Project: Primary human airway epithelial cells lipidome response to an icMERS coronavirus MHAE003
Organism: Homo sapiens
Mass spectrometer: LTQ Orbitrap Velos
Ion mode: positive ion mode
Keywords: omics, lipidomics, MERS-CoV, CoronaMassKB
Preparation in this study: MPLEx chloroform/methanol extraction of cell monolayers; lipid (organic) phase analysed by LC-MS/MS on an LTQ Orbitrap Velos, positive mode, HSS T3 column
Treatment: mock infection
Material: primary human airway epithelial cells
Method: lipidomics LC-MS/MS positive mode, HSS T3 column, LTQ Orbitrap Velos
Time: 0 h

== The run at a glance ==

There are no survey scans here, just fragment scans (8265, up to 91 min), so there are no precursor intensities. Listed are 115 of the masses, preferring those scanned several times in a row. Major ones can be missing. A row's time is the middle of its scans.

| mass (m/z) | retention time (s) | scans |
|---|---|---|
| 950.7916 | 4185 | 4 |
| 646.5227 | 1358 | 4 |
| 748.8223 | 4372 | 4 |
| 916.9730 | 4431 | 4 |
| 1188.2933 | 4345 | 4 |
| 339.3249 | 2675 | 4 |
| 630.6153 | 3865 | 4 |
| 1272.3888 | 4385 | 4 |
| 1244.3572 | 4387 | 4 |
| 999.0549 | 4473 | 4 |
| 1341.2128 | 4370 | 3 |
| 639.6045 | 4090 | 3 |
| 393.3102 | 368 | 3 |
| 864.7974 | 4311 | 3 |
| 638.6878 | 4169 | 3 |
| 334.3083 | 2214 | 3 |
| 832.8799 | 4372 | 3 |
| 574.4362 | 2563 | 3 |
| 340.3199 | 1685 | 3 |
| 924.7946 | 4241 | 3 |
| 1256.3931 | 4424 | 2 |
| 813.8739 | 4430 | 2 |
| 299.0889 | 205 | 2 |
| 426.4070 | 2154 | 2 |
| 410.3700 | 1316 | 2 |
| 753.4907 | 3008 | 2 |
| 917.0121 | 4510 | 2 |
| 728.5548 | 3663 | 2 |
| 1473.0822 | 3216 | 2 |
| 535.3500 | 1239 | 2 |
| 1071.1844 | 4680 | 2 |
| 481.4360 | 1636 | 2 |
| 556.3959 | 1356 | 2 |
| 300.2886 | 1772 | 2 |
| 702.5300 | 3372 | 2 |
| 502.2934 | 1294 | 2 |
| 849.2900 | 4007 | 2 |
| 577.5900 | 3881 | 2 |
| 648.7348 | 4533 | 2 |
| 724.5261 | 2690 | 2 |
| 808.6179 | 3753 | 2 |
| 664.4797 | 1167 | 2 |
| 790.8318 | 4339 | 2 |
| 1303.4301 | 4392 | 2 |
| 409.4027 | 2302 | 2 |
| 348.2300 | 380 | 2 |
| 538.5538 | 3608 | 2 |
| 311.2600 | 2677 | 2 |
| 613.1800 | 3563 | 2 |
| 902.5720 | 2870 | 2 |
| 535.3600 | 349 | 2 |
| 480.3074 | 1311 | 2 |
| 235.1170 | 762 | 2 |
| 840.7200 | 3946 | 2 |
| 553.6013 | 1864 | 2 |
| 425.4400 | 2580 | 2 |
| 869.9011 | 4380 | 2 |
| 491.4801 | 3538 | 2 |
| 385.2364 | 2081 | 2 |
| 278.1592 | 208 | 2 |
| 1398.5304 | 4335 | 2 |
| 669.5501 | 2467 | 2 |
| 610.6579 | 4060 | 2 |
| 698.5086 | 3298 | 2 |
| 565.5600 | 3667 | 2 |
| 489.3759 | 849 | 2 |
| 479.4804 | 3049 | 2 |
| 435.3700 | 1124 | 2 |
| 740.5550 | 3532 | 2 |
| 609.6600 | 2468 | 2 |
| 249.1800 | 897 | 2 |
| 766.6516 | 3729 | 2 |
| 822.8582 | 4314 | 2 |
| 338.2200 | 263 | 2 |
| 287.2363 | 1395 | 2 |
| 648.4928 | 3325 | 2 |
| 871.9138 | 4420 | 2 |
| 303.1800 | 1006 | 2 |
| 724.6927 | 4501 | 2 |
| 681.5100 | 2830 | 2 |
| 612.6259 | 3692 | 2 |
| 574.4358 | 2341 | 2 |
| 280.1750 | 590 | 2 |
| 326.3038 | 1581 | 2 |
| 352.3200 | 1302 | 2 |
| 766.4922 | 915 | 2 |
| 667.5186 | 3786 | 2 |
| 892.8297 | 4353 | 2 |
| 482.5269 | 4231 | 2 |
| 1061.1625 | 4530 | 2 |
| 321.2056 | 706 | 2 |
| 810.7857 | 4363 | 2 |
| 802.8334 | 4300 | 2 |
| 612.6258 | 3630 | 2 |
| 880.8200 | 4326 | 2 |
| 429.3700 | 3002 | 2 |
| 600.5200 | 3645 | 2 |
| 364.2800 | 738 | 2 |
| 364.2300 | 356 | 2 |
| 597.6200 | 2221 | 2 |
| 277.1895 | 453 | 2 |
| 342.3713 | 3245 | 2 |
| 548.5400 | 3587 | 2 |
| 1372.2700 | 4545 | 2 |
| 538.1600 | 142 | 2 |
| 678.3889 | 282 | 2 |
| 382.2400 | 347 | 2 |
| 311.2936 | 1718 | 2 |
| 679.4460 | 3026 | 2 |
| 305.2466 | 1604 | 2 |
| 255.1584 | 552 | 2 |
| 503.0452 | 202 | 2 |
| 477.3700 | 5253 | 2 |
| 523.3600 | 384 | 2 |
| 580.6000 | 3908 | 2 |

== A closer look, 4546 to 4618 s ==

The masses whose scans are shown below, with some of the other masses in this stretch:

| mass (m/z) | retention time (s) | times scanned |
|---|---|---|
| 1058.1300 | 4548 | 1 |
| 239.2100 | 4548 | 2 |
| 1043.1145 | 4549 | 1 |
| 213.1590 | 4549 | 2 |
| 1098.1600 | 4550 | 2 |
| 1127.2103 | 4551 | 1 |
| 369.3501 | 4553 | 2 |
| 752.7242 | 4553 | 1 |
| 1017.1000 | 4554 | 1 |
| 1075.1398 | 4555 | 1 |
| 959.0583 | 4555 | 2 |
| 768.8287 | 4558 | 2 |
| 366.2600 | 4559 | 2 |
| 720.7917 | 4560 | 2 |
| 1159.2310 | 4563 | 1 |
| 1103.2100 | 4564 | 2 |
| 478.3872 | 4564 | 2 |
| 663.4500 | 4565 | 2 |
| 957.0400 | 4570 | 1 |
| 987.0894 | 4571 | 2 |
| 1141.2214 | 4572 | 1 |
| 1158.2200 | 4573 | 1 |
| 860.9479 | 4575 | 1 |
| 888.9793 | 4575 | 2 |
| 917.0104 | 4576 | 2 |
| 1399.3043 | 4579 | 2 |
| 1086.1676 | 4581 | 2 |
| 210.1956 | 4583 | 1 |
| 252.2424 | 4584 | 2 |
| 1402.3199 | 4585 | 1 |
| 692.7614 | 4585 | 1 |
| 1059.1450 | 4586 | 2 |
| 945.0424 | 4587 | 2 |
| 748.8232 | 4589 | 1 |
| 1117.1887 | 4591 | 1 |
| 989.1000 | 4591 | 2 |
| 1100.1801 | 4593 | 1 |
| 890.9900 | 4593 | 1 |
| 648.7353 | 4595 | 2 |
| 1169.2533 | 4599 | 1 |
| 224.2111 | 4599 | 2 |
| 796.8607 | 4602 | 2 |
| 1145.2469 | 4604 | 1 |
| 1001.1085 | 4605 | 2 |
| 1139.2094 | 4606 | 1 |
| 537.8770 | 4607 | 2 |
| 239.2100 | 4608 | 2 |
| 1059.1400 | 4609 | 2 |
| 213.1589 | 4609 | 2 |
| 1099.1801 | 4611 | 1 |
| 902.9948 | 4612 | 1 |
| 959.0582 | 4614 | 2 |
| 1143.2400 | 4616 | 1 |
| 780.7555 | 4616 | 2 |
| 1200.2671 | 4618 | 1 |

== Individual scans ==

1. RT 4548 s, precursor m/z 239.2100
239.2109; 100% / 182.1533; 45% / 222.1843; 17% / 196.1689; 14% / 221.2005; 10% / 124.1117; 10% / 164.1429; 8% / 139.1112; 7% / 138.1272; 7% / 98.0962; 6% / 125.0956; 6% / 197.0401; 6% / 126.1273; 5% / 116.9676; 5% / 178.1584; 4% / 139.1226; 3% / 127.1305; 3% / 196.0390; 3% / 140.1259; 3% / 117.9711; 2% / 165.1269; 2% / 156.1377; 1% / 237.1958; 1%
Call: C14H27N2O+; most likely C14H26N2O as [M+H]+. No structure assigned.
Fragment ions: 98.0962 C6H12N+ | 124.1117 C8H14N+ | 125.0956 C8H13O+ | 126.1273 C8H16N+ | 138.1272 C9H16N+ | 139.1112 C9H15O+ | 139.1226 C8H15N2+ | 164.1429 C11H18N+ (loss of C3H9NO) | 178.1584 C12H20N+ (loss of C2H7NO) | 182.1533 C11H20NO+ (loss of C3H7N) | 196.1689 C12H22NO+ (loss of C2H5N) | 221.2005 C14H25N2+ (loss of H2O) | 222.1843 C14H24NO+ (loss of NH3) | 239.2109 C14H27N2O+ (precursor)

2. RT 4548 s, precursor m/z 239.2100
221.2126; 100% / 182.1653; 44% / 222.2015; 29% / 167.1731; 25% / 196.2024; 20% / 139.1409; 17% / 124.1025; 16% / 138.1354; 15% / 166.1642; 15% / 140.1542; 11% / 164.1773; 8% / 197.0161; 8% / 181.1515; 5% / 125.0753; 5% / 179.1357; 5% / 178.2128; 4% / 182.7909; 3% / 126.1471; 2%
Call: Composition C14H27N2O+; not identified further. This scan alone may not settle the call. Much of the strong signal is not assigned to this ion.

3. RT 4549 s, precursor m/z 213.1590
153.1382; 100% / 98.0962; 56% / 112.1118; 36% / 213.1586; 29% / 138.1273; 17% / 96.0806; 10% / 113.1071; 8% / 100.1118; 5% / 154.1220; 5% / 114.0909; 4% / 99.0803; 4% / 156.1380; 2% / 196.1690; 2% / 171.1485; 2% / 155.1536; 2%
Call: C11H21N2O2+; most likely C11H20N2O2 as [M+H]+. No structure assigned.
Fragment ions: 96.0806 C6H10N+ | 98.0962 C6H12N+ | 100.1118 C6H14N+ | 112.1118 C7H14N+ | 113.1071 C6H13N2+ | 114.0909 C6H12NO+ (loss of C5H9NO) | 138.1273 C9H16N+ (loss of C2H5NO2) | 153.1382 C9H17N2+ (loss of C2H4O2) | 154.1220 C9H16NO+ (loss of C2H5NO) | 213.1586 C11H21N2O2+ (precursor)

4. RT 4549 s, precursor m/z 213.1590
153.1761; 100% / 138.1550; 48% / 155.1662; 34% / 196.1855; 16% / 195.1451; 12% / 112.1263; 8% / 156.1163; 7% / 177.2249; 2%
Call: Composition C11H21N2O2+; not identified further. This scan alone may not settle the call. Much of the strong signal is not assigned to this ion.

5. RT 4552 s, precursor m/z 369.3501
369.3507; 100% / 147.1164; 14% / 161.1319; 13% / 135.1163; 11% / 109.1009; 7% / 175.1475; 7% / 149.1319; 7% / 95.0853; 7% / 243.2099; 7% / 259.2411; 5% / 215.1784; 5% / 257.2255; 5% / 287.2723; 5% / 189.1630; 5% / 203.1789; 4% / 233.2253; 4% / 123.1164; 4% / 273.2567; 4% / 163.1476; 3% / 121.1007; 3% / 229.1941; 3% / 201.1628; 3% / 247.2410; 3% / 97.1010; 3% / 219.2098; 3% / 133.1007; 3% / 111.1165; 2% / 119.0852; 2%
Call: Composition C27H45+; not identified further. Class: Steroids and steroid derivatives.
Fragment ions: 95.0853 C7H11+ | 97.1010 C7H13+ | 109.1009 C8H13+ | 111.1165 C8H15+ | 119.0852 C9H11+ | 121.1007 C9H13+ | 123.1164 C9H15+ | 133.1007 C10H13+ | 135.1163 C10H15+ | 147.1164 C11H15+ | 149.1319 C11H17+ | 161.1319 C12H17+ | 163.1476 C12H19+ | 175.1475 C13H19+ | 189.1630 C14H21+ | 201.1628 C15H21+ | 203.1789 C15H23+ | 215.1784 C16H23+ | 219.2098 C16H27+ | 229.1941 C17H25+ | 233.2253 C17H29+ | 243.2099 C18H27+ | 247.2410 C18H31+ | 257.2255 C19H29+ | 259.2411 C19H31+ | 273.2567 C20H33+ (loss of C7H12) | 287.2723 C21H35+ (loss of C6H10) | 369.3507 C27H45+ (precursor)

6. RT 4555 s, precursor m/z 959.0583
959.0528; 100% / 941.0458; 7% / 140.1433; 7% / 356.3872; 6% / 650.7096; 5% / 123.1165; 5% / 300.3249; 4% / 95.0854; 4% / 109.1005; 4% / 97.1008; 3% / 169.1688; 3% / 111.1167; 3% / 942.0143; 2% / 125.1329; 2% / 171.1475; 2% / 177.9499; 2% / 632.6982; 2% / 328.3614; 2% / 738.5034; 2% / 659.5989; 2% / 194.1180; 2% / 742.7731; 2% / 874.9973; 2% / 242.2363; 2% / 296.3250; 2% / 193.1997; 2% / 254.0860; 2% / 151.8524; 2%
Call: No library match. Formula: undetermined. Small ions: 169.1688 C10H21N2+, 140.1433 C9H18N+, 125.1329 C9H17+, 123.1165 C9H15+, 111.1167 C8H15+, 109.1005 C8H13+, 97.1008 C7H13+, 95.0854 C7H11+.

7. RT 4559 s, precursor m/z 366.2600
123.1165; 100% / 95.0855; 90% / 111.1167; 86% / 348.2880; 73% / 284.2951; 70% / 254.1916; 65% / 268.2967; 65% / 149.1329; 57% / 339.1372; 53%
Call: Best ion formula, uncertain: C21H36NO4+. This scan alone may not settle the call.
Possible structures for C21H32O4 [M+NH4]+ (probability): 0.10 COC(=O)C1(C)CCCC2(C)C3CCC4CC3(CCC12)CC4C(=O)O | 0.90 other
Fragment ions: 95.0855 C7H11+ | 111.1167 C8H15+ | 123.1165 C9H15+ | 149.1329 C11H17+

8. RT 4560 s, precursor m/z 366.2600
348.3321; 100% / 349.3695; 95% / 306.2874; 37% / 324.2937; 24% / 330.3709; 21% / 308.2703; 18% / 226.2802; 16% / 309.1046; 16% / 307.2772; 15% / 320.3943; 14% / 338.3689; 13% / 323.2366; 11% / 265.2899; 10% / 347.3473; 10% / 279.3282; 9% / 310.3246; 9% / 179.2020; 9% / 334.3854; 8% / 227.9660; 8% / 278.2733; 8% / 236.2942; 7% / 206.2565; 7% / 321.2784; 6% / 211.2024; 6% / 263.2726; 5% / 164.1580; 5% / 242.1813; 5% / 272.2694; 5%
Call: Best ion formula, uncertain: C21H36NO4+. This scan alone may not settle the call. Much of the strong signal is not assigned to this ion.

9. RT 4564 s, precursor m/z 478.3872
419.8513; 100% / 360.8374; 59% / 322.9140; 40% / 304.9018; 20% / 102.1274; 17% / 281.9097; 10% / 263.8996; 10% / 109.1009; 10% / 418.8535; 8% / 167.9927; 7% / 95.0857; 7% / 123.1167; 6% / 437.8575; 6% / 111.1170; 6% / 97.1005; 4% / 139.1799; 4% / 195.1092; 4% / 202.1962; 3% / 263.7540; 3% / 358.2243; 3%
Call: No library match. Formula: undetermined. Small ions: 123.1167 C9H15+, 111.1170 C8H15+, 109.1009 C8H13+, 102.1274 C6H16N+, 95.0857 C7H11+.

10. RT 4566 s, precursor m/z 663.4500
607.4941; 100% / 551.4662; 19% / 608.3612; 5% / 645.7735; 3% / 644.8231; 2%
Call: Best ion formula, uncertain: C42H64O4P+. This scan alone may not settle the call.

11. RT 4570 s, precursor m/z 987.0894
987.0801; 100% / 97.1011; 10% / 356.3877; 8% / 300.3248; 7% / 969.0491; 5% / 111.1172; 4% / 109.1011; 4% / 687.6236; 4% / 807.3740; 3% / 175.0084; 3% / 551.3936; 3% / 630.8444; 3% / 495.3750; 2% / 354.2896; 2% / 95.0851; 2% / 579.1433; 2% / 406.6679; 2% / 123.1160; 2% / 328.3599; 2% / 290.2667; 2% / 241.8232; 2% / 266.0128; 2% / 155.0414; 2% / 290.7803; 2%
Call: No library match. Formula: undetermined. Small ions: 123.1160 C9H15+, 111.1172 C8H15+, 109.1011 C8H13+, 97.1011 C7H13+, 95.0851 C7H11+.

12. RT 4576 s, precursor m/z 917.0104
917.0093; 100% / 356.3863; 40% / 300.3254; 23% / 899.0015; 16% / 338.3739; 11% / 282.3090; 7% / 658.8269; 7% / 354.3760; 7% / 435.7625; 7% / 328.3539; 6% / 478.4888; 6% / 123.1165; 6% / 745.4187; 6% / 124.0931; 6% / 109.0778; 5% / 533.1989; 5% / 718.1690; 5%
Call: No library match. Formula: undetermined. Mass differences fit H2O to 899.0015. Small ions: 123.1165 C9H15+.

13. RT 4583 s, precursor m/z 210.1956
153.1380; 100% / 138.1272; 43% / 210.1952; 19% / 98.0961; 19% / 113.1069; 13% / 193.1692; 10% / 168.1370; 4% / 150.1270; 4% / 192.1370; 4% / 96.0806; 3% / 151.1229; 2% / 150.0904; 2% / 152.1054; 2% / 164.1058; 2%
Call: C12H24N3+; most likely C12H23N3 as [M+H]+. No structure assigned.
Fragment ions: 98.0961 C6H12N+ | 113.1069 C6H13N2+ (loss of C6H11N) | 138.1272 C9H16N+ (loss of C3H8N2) | 153.1380 C9H17N2+ (loss of C3H7N) | 193.1692 C12H21N2+ (loss of NH3) | 210.1952 C12H24N3+ (precursor)

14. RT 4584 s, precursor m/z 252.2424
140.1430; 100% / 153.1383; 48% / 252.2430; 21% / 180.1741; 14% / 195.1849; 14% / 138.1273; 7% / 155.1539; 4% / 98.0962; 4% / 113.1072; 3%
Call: C15H30N3+; most likely C15H29N3 as [M+H]+. No structure assigned.
Fragment ions: 138.1273 C9H16N+ | 140.1430 C9H18N+ | 153.1383 C9H17N2+ (loss of C6H13N) | 155.1539 C9H19N2+ (loss of C6H11N) | 180.1741 C12H22N+ (loss of C3H8N2) | 195.1849 C12H23N2+ (loss of C3H7N) | 252.2430 C15H30N3+ (precursor)

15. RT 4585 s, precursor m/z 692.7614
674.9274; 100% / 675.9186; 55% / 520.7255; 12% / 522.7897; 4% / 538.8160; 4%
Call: Reads as inorganic or metal-containing ion.

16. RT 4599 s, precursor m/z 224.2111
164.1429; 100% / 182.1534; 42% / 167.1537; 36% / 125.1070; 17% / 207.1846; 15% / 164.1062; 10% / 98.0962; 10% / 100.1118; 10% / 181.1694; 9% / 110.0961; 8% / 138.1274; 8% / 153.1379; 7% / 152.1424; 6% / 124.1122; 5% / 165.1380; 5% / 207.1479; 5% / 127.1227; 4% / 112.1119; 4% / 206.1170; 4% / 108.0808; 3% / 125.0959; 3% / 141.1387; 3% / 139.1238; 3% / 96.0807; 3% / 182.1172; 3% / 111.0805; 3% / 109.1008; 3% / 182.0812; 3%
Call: C13H26N3+; most likely C13H25N3 as [M+H]+. No structure assigned.
Possible structures for C13H25N3 [M+H]+ (probability): 0.11 CC(C)C1N2CC3(C)CN1CC(C)(C2)C3N | 0.89 other
Fragment ions: 98.0962 C6H12N+ | 100.1118 C6H14N+ | 110.0961 C7H12N+ | 112.1119 C7H14N+ | 124.1122 C8H14N+ | 125.1070 C7H13N2+ (loss of C6H13N) | 127.1227 C7H15N2+ (loss of C6H11N) | 138.1274 C9H16N+ (loss of C4H10N2) | 152.1424 C10H18N+ (loss of C3H8N2) | 153.1379 C9H17N2+ (loss of C4H9N) | 164.1429 C11H18N+ (loss of C2H8N2) | 165.1380 C10H17N2+ (loss of C3H9N) | 167.1537 C10H19N2+ (loss of C3H7N) | 181.1694 C11H21N2+ (loss of C2H5N) | 207.1846 C13H23N2+ (loss of NH3)

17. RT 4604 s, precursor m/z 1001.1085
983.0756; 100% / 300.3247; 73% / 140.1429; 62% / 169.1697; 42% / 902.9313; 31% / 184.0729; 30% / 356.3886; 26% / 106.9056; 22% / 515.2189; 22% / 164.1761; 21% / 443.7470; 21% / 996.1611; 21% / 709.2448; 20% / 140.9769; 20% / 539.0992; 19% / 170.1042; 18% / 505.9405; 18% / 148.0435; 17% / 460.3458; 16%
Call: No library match. Formula: undetermined. Small ions: 169.1697 C10H21N2+, 140.1429 C9H18N+.

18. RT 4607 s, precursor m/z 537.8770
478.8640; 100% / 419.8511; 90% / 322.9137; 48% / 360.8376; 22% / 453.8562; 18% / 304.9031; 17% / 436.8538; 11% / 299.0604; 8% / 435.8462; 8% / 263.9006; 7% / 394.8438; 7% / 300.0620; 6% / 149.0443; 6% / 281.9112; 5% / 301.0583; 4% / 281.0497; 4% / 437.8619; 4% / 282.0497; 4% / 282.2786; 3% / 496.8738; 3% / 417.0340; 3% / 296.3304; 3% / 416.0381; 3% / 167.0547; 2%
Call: Reads as inorganic or metal-containing ion.

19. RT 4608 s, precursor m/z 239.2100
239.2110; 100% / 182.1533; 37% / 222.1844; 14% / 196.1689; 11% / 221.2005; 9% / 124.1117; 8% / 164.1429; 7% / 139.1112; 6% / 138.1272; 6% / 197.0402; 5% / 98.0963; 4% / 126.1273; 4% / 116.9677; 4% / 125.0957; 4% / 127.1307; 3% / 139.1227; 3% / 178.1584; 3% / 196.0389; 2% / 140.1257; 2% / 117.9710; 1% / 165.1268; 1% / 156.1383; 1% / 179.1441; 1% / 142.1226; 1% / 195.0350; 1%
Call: C14H27N2O+; most likely C14H26N2O as [M+H]+. No structure assigned.
Fragment ions: 98.0963 C6H12N+ | 124.1117 C8H14N+ | 125.0957 C8H13O+ | 126.1273 C8H16N+ | 138.1272 C9H16N+ | 139.1112 C9H15O+ | 139.1227 C8H15N2+ | 164.1429 C11H18N+ (loss of C3H9NO) | 178.1584 C12H20N+ (loss of C2H7NO) | 182.1533 C11H20NO+ (loss of C3H7N) | 196.1689 C12H22NO+ (loss of C2H5N) | 221.2005 C14H25N2+ (loss of H2O) | 222.1844 C14H24NO+ (loss of NH3) | 239.2110 C14H27N2O+ (precursor)

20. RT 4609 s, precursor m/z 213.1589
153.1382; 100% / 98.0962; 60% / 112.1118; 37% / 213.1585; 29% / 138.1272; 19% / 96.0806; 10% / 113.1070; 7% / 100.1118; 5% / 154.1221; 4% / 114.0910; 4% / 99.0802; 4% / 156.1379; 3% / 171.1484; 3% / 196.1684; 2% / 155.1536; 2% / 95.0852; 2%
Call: C11H21N2O2+; most likely C11H20N2O2 as [M+H]+. No structure assigned.
Fragment ions: 96.0806 C6H10N+ | 98.0962 C6H12N+ | 100.1118 C6H14N+ | 112.1118 C7H14N+ | 113.1070 C6H13N2+ | 114.0910 C6H12NO+ (loss of C5H9NO) | 138.1272 C9H16N+ (loss of C2H5NO2) | 153.1382 C9H17N2+ (loss of C2H4O2) | 154.1221 C9H16NO+ (loss of C2H5NO) | 213.1585 C11H21N2O2+ (precursor)

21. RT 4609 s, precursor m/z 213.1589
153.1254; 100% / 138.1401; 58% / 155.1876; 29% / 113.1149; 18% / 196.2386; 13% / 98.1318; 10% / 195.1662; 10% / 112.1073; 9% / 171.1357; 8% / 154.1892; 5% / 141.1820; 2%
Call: Composition C11H21N2O2+; not identified further. This scan alone may not settle the call. Much of the strong signal is not assigned to this ion.

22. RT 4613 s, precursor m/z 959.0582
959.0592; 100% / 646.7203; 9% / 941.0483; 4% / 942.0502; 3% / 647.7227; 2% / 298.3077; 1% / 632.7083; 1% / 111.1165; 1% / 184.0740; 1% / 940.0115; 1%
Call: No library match. Formula: undetermined. Mass differences fit H2O to 941.0483. Small ions: 111.1165 C8H15+.

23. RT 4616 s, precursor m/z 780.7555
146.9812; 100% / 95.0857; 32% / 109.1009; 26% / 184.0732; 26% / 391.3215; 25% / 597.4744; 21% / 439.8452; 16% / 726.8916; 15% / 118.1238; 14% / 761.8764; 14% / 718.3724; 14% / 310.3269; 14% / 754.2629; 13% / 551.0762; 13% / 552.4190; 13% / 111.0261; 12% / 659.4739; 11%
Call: Best ion formula, uncertain: C53H98NO2+. This scan alone may not settle the call.

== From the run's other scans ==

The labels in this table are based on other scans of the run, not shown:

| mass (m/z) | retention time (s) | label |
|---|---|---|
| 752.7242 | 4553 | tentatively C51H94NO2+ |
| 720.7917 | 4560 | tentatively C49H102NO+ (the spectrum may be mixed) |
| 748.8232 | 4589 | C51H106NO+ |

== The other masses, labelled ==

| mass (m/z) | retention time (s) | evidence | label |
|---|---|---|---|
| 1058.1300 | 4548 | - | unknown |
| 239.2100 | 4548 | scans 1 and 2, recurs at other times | probably C14H26N2O [M+H]+ (perhaps background, or a peak's tail) |
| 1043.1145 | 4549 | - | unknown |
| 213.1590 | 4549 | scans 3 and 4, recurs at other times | probably C11H20N2O2 [M+H]+ (perhaps background, or a peak's tail) |
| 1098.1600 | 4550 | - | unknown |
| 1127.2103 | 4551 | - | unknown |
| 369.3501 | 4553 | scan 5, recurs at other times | C27H45+ (perhaps background, or a peak's tail) |
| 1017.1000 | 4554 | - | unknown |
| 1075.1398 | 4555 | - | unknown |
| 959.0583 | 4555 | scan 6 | unknown |
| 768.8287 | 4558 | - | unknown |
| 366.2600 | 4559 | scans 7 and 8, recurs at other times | tentatively C21H36NO4+ (perhaps background, or a peak's tail) |
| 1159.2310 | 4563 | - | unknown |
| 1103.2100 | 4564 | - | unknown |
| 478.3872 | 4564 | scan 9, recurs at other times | unknown (perhaps background, or a peak's tail) |
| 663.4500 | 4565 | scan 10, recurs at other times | tentatively C42H64O4P+ (perhaps background, or a peak's tail) |
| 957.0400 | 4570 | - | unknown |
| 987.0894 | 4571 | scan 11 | unknown |
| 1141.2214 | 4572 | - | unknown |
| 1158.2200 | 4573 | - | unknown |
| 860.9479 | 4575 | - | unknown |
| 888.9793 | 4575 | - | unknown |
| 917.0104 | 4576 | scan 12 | unknown |
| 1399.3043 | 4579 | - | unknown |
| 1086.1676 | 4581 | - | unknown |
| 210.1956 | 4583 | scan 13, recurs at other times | probably C12H23N3 [M+H]+ (perhaps background, or a peak's tail) |
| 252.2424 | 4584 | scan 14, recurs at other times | probably C15H29N3 [M+H]+ (perhaps background, or a peak's tail) |
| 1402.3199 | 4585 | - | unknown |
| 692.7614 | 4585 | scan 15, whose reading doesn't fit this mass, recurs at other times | unknown (perhaps background, or a peak's tail) |
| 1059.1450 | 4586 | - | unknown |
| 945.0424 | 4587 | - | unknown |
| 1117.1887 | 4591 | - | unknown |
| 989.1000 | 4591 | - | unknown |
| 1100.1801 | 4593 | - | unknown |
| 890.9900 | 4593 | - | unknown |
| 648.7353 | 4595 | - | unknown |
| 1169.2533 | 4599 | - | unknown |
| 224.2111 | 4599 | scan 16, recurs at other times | probably C13H25N3 [M+H]+ (perhaps background, or a peak's tail) |
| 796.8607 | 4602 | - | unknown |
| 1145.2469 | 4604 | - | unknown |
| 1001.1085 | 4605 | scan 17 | unknown |
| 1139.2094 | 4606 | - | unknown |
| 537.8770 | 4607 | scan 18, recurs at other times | probably an inorganic or metal-containing ion (perhaps background, or a peak's tail) |
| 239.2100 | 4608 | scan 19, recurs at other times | probably C14H26N2O [M+H]+ (perhaps background, or a peak's tail) |
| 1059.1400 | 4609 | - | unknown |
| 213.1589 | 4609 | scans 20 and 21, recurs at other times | probably C11H20N2O2 [M+H]+ (perhaps background, or a peak's tail) |
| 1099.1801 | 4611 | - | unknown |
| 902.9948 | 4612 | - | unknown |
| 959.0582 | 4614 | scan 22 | unknown |
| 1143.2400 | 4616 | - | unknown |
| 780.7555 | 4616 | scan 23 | tentatively C53H98NO2+ |
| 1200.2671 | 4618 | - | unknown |